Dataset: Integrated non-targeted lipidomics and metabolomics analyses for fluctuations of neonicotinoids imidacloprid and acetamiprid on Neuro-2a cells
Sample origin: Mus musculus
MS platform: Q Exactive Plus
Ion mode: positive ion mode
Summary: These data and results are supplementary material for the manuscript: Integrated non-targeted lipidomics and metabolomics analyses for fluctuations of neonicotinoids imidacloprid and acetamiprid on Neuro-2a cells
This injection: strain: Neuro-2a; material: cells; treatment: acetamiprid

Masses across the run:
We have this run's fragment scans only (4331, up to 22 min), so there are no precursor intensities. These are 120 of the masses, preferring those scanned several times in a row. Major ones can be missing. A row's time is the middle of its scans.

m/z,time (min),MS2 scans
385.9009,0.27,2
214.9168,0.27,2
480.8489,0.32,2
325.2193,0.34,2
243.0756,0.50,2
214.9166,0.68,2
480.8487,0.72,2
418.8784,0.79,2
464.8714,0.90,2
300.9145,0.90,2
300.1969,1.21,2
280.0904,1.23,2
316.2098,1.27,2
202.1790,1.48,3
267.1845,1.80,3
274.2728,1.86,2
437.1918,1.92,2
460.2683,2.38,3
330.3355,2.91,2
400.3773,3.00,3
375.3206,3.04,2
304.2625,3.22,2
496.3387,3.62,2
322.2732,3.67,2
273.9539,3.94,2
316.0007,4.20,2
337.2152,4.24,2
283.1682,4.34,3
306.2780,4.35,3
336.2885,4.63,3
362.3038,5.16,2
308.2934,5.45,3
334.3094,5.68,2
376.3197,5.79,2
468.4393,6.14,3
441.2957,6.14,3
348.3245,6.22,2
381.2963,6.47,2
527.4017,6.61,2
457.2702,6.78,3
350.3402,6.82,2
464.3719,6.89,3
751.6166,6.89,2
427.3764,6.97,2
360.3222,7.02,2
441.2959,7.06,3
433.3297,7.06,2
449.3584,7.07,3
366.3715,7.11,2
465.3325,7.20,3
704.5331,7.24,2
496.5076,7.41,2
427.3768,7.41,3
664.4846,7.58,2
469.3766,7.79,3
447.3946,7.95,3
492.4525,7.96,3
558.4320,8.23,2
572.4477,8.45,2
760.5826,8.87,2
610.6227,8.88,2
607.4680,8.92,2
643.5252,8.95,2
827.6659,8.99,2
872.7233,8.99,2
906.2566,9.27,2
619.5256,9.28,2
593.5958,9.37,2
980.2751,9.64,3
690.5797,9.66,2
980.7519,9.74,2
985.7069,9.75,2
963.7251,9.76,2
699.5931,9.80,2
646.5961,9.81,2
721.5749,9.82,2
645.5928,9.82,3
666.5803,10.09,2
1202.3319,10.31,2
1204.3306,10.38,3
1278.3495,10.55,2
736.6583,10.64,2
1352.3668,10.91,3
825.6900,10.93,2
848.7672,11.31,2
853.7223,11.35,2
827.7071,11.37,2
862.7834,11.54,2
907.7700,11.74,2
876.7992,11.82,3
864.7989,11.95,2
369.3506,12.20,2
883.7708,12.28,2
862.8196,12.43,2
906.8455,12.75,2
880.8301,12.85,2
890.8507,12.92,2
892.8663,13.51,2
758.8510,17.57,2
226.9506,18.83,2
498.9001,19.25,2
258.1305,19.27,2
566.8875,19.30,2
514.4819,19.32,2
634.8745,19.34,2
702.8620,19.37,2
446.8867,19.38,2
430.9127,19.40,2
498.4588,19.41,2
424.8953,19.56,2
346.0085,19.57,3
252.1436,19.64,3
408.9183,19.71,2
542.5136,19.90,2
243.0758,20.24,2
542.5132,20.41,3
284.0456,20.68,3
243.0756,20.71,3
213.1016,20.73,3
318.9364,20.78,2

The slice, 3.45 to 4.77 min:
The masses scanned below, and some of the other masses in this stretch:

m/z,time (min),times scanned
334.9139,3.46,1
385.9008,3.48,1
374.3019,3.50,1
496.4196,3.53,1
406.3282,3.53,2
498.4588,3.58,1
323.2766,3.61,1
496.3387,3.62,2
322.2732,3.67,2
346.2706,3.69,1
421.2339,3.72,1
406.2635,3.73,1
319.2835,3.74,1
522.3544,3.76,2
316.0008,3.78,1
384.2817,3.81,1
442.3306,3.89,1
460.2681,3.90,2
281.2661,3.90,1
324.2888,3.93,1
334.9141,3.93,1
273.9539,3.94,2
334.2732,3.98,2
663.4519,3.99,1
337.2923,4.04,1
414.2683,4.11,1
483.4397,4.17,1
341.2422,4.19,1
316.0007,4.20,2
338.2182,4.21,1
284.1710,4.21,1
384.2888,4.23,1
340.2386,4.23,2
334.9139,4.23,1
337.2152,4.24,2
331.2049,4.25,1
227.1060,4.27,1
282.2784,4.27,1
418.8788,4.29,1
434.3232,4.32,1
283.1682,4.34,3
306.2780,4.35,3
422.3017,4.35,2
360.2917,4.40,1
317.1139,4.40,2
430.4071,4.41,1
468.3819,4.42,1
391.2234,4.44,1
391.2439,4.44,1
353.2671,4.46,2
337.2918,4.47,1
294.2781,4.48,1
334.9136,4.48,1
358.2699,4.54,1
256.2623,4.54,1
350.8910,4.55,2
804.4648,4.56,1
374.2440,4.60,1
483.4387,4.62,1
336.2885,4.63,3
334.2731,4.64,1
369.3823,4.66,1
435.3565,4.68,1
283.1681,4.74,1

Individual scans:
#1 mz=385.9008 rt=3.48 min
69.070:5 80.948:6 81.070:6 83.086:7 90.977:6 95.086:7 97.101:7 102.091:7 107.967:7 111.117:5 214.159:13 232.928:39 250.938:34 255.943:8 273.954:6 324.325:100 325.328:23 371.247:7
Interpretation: Likely inorganic or metal-containing ion.

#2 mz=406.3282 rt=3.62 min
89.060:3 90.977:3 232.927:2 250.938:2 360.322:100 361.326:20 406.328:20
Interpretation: Best ion formula, uncertain: C23H45NNaO3+. Another ion of the same compound would help confirm this.
Annotated peaks: 360.322 C22H43NNaO+ (loss of CH2O2); 406.328 C23H45NNaO3+ precursor

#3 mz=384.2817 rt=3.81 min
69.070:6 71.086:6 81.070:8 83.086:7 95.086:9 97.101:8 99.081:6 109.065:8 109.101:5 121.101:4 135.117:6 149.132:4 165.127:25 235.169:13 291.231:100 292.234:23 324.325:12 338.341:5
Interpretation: Fragments with one fitting formula: 165.127 C11H17O+, 135.117 C10H15+, 109.101 C8H13+, 109.065 C7H9O+, 99.081 C6H11O+, 97.101 C7H13+, 95.086 C7H11+, 83.086 C6H11+, 81.070 C6H9+, 71.086 C5H11+, 69.070 C5H9+. No formula scored well. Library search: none.

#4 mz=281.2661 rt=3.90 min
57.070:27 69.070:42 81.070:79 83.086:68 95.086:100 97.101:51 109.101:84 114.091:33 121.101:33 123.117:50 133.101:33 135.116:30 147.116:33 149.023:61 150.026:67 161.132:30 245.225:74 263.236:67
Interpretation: Fragments with one fitting formula: 81.070 C6H9+, 69.070 C5H9+, 57.070 C4H9+. No formula scored well. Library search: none.

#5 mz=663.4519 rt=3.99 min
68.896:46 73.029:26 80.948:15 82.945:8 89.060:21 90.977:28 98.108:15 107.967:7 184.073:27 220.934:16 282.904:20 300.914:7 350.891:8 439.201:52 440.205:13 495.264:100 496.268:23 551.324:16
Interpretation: Likely formula C42H63O4P ([M+H]+, ion C42H64O4P+).

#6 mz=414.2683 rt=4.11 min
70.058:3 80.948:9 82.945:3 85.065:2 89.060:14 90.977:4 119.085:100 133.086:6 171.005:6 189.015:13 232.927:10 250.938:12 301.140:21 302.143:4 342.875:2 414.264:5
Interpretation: Best ion formula, uncertain: C18H40NO9+. Another ion of the same compound would help confirm this.
Annotated peaks: 89.060 C4H9O2+; 119.085 C9H11+; 133.086 C6H13O3+

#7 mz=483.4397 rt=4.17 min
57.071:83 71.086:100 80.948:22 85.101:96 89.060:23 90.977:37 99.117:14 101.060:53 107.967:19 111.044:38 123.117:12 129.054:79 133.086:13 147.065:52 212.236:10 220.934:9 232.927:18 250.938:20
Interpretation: Likely formula C30H58O4 ([M+H]+, ion C30H59O4+).
Annotated peaks: 57.071 C4H9+; 71.086 C5H11+; 85.101 C6H13+; 99.117 C7H15+; 101.060 C5H9O2+; 111.044 C6H7O2+; 129.054 C6H9O3+; 147.065 C6H11O4+
Structure candidates for C30H58O4 [M+H]+, most likely first: bis(10-methylundecyl) hexanedioate, CC(C)CCCCCCCCCOC(=O)CCCCC(=O)OCCCCCCCCCC(C)C (0.18); didodecyl hexanedioate, CCCCCCCCCCCCOC(=O)CCCCC(=O)OCCCCCCCCCCCC (0.11); other (0.71)

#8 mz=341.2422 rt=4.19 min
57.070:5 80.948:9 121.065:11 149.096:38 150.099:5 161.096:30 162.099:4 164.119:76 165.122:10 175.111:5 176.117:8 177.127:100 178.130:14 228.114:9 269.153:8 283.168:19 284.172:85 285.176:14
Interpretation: Candidate ion formulas, none certain: C18H33N2O4+, score 0.54. The first would be C18H32N2O4 as [M+H]+. Assuming C18H33N2O4+: assigned product ions: 177.127 C12H17O+, 175.111 C12H15O+, 161.096 C11H13O+, 149.096 C10H13O+, 121.065 C8H9O+, 57.070 C4H9+. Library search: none.

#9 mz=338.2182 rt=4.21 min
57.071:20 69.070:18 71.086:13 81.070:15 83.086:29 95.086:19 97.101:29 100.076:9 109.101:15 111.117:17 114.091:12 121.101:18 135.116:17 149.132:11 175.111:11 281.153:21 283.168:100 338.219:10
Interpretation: Fragments with one fitting formula: 149.132 C11H17+, 135.116 C10H15+, 114.091 C6H12NO+, 111.117 C8H15+, 109.101 C8H13+, 100.076 C5H10NO+, 97.101 C7H13+, 95.086 C7H11+, 83.086 C6H11+, 81.070 C6H9+, 71.086 C5H11+, 69.070 C5H9+, 57.071 C4H9+. No formula scored well. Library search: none.

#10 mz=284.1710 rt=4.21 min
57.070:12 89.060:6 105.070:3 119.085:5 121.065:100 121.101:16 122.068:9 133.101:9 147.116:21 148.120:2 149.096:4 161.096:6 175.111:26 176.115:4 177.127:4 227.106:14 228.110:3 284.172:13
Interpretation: Best ion formula, uncertain: C19H23O2+. What was isolated is the M+1 isotope of that ion.

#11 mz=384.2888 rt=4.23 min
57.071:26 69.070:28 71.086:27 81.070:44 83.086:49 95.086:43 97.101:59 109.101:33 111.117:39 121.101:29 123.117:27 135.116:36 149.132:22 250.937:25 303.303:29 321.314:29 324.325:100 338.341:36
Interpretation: Fragments with one fitting formula: 149.132 C11H17+, 135.116 C10H15+, 111.117 C8H15+, 109.101 C8H13+, 97.101 C7H13+, 95.086 C7H11+, 83.086 C6H11+, 81.070 C6H9+, 71.086 C5H11+, 69.070 C5H9+, 57.071 C4H9+. No formula scored well. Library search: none.

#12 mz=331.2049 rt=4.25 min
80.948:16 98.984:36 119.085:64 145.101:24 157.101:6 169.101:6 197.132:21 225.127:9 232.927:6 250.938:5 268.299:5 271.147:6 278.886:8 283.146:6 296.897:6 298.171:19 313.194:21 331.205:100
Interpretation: Likely formula C24H26O ([M+H]+, ion C24H27O+).
Annotated peaks: 119.085 C9H11+; 145.101 C11H13+ (loss of C13H14O); 157.101 C12H13+ (loss of C12H14O); 169.101 C13H13+ (loss of C11H14O); 197.132 C15H17+ (loss of C9H10O); 225.127 C16H17O+ (loss of C8H10); 271.147 C21H19+ (loss of C3H8O); 298.171 C23H22+•; 313.194 C24H25+ (loss of H2O); 331.205 C24H27O+ precursor
Structure candidates for C24H26O [M+H]+, most likely first: 2,6-bis[(3,4-dimethylphenyl)methylidene]cyclohexan-1-one, Cc1ccc(C=C2CCCC(=Cc3ccc(C)c(C)c3)C2=O)cc1C (0.19); 2,6-bis[(2,4-dimethylphenyl)methylidene]cyclohexan-1-one, Cc1ccc(C=C2CCCC(=Cc3ccc(C)cc3C)C2=O)c(C)c1 (0.05); Cc1cc(C)cc(C=C2CCCC(=Cc3cc(C)cc(C)c3)C2=O)c1 (in silico) (0.04); other (0.72)

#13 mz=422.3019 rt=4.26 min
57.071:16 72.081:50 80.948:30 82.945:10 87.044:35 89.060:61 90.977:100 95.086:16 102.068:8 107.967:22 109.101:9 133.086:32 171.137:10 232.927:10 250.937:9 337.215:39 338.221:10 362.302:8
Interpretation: Best ion formula, uncertain: C23H45KNO3+. Another ion of the same compound would help confirm this.
Annotated peaks: 57.071 C4H9+; 72.081 C4H10N+; 87.044 C4H7O2+; 95.086 C7H11+; 109.101 C8H13+; 171.137 C10H19O2+; 337.215 C18H34KO3+ (loss of C5H11N)

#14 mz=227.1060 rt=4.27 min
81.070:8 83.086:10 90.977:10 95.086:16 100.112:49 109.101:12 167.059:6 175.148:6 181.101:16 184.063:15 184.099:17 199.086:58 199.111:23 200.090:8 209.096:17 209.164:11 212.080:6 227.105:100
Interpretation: Best ion formula, uncertain: C15H15O2+. This spectrum alone may not be enough to confirm it.

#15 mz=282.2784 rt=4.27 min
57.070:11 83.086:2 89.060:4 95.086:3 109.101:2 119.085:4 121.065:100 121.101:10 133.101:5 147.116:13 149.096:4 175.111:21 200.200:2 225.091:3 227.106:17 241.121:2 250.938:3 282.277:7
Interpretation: Candidate ion formulas, none certain: C18H36NO+, score 0.53. Assuming C18H36NO+: assigned ions: 147.116 C11H15+, 133.101 C10H13+, 57.070 C4H9+. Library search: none.

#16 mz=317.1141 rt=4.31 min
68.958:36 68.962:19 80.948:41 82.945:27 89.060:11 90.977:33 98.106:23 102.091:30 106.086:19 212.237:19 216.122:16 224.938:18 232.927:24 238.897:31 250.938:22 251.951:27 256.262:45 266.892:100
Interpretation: Fragments with one fitting formula: 106.086 C4H12NO2+, 102.091 C5H12NO+, 89.060 C4H9O2+. No formula scored well. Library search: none.

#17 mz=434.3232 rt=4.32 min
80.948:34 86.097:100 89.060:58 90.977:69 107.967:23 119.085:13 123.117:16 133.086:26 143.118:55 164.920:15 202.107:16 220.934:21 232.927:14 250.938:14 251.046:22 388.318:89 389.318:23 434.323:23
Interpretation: Fragments with one fitting formula: 143.118 C7H15N2O+, 133.086 C6H13O3+, 119.085 C9H11+, 89.060 C4H9O2+, 86.097 C5H12N+. Often a marker: 133.086 (polyethylene glycol unit), 89.060 (polyethylene glycol unit), 86.097 (leucine or isoleucine immonium); isomers are possible. No formula scored well. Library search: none.

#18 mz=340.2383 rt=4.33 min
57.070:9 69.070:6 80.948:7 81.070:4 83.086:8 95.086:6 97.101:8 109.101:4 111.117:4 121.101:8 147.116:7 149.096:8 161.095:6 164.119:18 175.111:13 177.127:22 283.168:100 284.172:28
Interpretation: Fragments with one fitting formula: 147.116 C11H15+, 97.101 C7H13+, 95.086 C7H11+, 83.086 C6H11+, 69.070 C5H9+, 57.070 C4H9+. No formula scored well. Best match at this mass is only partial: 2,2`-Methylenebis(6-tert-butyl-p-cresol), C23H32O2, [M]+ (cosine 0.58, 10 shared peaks).

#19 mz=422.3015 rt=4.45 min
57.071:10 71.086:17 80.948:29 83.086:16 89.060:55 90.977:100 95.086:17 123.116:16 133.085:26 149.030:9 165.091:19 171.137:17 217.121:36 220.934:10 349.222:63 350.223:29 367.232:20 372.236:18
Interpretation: The ion is C23H45KNO3+. Another ion of the same compound would help confirm this.

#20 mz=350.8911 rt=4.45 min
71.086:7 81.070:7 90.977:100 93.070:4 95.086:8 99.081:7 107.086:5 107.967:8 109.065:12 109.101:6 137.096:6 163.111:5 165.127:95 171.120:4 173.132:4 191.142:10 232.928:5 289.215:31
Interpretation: Fragments with one fitting formula: 109.101 C8H13+, 109.065 C7H9O+, 99.081 C6H11O+, 95.086 C7H11+, 81.070 C6H9+, 71.086 C5H11+. No formula scored well. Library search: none.

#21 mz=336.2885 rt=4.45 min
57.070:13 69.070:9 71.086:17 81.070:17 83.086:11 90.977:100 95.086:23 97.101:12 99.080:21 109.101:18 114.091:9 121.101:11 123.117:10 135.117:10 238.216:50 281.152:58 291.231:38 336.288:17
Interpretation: Best ion formula, uncertain: C21H38NO2+. A better scan would help confirm this.
Annotated peaks: 57.070 C4H9+; 69.070 C5H9+; 71.086 C5H11+; 81.070 C6H9+; 83.086 C6H11+; 95.086 C7H11+; 97.101 C7H13+; 99.080 C6H11O+; 109.101 C8H13+; 114.091 C6H12NO+; 135.117 C10H15+; 238.216 C15H28NO+ (loss of C6H10O); 291.231 C19H31O2+ (loss of C2H7N); 336.288 C21H38NO2+ precursor

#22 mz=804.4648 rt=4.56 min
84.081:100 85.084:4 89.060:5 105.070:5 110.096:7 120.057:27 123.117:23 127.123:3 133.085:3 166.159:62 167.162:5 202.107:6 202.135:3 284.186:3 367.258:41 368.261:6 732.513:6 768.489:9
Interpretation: Fragments with one fitting formula: 166.159 C11H20N+, 110.096 C7H12N+, 84.081 C5H10N+. Often a marker: 84.081 (lysine or pipecolate immonium); isomers are possible. No formula scored well. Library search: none.

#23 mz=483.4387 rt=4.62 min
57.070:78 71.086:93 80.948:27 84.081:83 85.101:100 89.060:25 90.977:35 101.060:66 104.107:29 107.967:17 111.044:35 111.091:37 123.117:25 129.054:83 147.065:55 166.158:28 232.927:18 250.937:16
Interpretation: Fragments with one fitting formula: 166.158 C11H20N+, 129.054 C6H9O3+, 111.091 C6H11N2+, 111.044 C6H7O2+, 104.107 C5H14NO+, 101.060 C5H9O2+, 89.060 C4H9O2+, 85.101 C6H13+, 84.081 C5H10N+, 71.086 C5H11+, 57.070 C4H9+. Often a marker: 104.107 (choline), 89.060 (polyethylene glycol unit), 84.081 (lysine or pipecolate immonium); isomers are possible. No formula scored well. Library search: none.

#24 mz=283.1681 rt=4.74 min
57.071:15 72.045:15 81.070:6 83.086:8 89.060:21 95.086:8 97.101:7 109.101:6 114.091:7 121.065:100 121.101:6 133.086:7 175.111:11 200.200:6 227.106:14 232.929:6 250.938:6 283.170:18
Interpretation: Best ion formula, uncertain: C19H23O2+. This spectrum alone may not be enough to confirm it.
Annotated peaks: 57.071 C4H9+; 81.070 C6H9+; 83.086 C6H11+; 95.086 C7H11+ (loss of C12H12O2); 97.101 C7H13+ (loss of C12H10O2); 109.101 C8H13+ (loss of C11H10O2); 121.065 C8H9O+ (loss of C11H14O); 175.111 C12H15O+ (loss of C7H8O); 227.106 C15H15O2+ (loss of C4H8); 283.170 C19H23O2+ precursor
Structure candidates for C19H22O2 [M+H]+, most likely first: 4-(3-Methyl-2-butenyl)-5-phenethylbenzene-1,3-diol, CC(C)=CCc1c(O)cc(O)cc1CCc1ccccc1 (0.06); 4-Prenyldihydropinosylvin, CC(C)=CCc1c(O)cc(CCc2ccccc2)cc1O (0.04); other (0.90)

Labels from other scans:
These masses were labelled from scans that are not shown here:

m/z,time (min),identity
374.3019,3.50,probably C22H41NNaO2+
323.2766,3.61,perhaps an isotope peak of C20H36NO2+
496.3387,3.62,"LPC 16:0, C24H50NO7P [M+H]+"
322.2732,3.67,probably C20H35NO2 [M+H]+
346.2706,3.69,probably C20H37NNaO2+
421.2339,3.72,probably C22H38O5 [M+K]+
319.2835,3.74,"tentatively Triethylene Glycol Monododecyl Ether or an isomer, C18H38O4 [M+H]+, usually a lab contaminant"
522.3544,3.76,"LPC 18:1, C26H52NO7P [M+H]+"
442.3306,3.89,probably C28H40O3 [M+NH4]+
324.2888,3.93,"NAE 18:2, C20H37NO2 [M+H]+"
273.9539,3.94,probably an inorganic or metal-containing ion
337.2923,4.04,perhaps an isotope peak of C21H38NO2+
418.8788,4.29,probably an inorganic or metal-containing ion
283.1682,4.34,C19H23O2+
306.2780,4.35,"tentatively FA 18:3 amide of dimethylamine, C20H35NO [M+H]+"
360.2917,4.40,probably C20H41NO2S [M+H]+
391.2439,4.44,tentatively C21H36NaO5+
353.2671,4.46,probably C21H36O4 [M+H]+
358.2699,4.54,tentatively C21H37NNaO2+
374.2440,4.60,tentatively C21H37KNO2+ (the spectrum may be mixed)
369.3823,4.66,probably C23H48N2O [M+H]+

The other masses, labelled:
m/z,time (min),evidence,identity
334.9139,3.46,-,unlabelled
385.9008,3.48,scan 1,probably an inorganic or metal-containing ion
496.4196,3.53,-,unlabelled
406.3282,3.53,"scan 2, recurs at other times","tentatively C23H45NNaO3+ (perhaps background, or a peak's tail)"
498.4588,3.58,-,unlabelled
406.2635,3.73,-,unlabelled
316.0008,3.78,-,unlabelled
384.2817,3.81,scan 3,unlabelled
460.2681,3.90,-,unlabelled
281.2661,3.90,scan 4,unlabelled
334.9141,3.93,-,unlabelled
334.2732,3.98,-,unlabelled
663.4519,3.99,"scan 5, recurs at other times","probably C42H63O4P [M+H]+ (perhaps background, or a peak's tail)"
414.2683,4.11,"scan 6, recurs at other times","tentatively C18H40NO9+ (perhaps background, or a peak's tail)"
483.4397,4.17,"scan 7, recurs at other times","probably C30H58O4 [M+H]+ (perhaps background, or a peak's tail)"
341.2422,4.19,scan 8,unlabelled
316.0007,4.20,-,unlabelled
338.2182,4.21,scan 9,unlabelled
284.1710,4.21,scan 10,perhaps an isotope peak of C19H23O2+
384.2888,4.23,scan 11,unlabelled
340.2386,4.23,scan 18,unlabelled
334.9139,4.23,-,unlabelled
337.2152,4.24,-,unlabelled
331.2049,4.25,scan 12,probably C24H26O [M+H]+
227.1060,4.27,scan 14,tentatively C15H15O2+
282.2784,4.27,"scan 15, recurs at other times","unlabelled (perhaps background, or a peak's tail)"
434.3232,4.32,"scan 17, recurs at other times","unlabelled (perhaps background, or a peak's tail)"
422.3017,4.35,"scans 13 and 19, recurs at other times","tentatively C23H45KNO3+ (perhaps background, or a peak's tail)"
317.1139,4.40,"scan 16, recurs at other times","unlabelled (perhaps background, or a peak's tail)"
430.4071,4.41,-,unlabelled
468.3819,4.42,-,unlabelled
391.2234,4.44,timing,probably [M+K]+ of the molecule that gives 353.2671 (C21H36O4)
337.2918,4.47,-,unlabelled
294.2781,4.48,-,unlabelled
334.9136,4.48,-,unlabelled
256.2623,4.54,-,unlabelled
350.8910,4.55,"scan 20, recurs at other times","unlabelled (perhaps background, or a peak's tail)"
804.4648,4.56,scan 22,unlabelled
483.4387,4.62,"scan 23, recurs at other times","unlabelled (perhaps background, or a peak's tail)"
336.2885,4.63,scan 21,tentatively C21H38NO2+
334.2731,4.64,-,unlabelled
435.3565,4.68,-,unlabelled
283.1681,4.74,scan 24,tentatively C19H23O2+

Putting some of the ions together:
- At 4.46 min, 2 masses probably come from one molecule, C21H36O4: 353.2671 [M+H]+ and 391.2234 [M+K]+.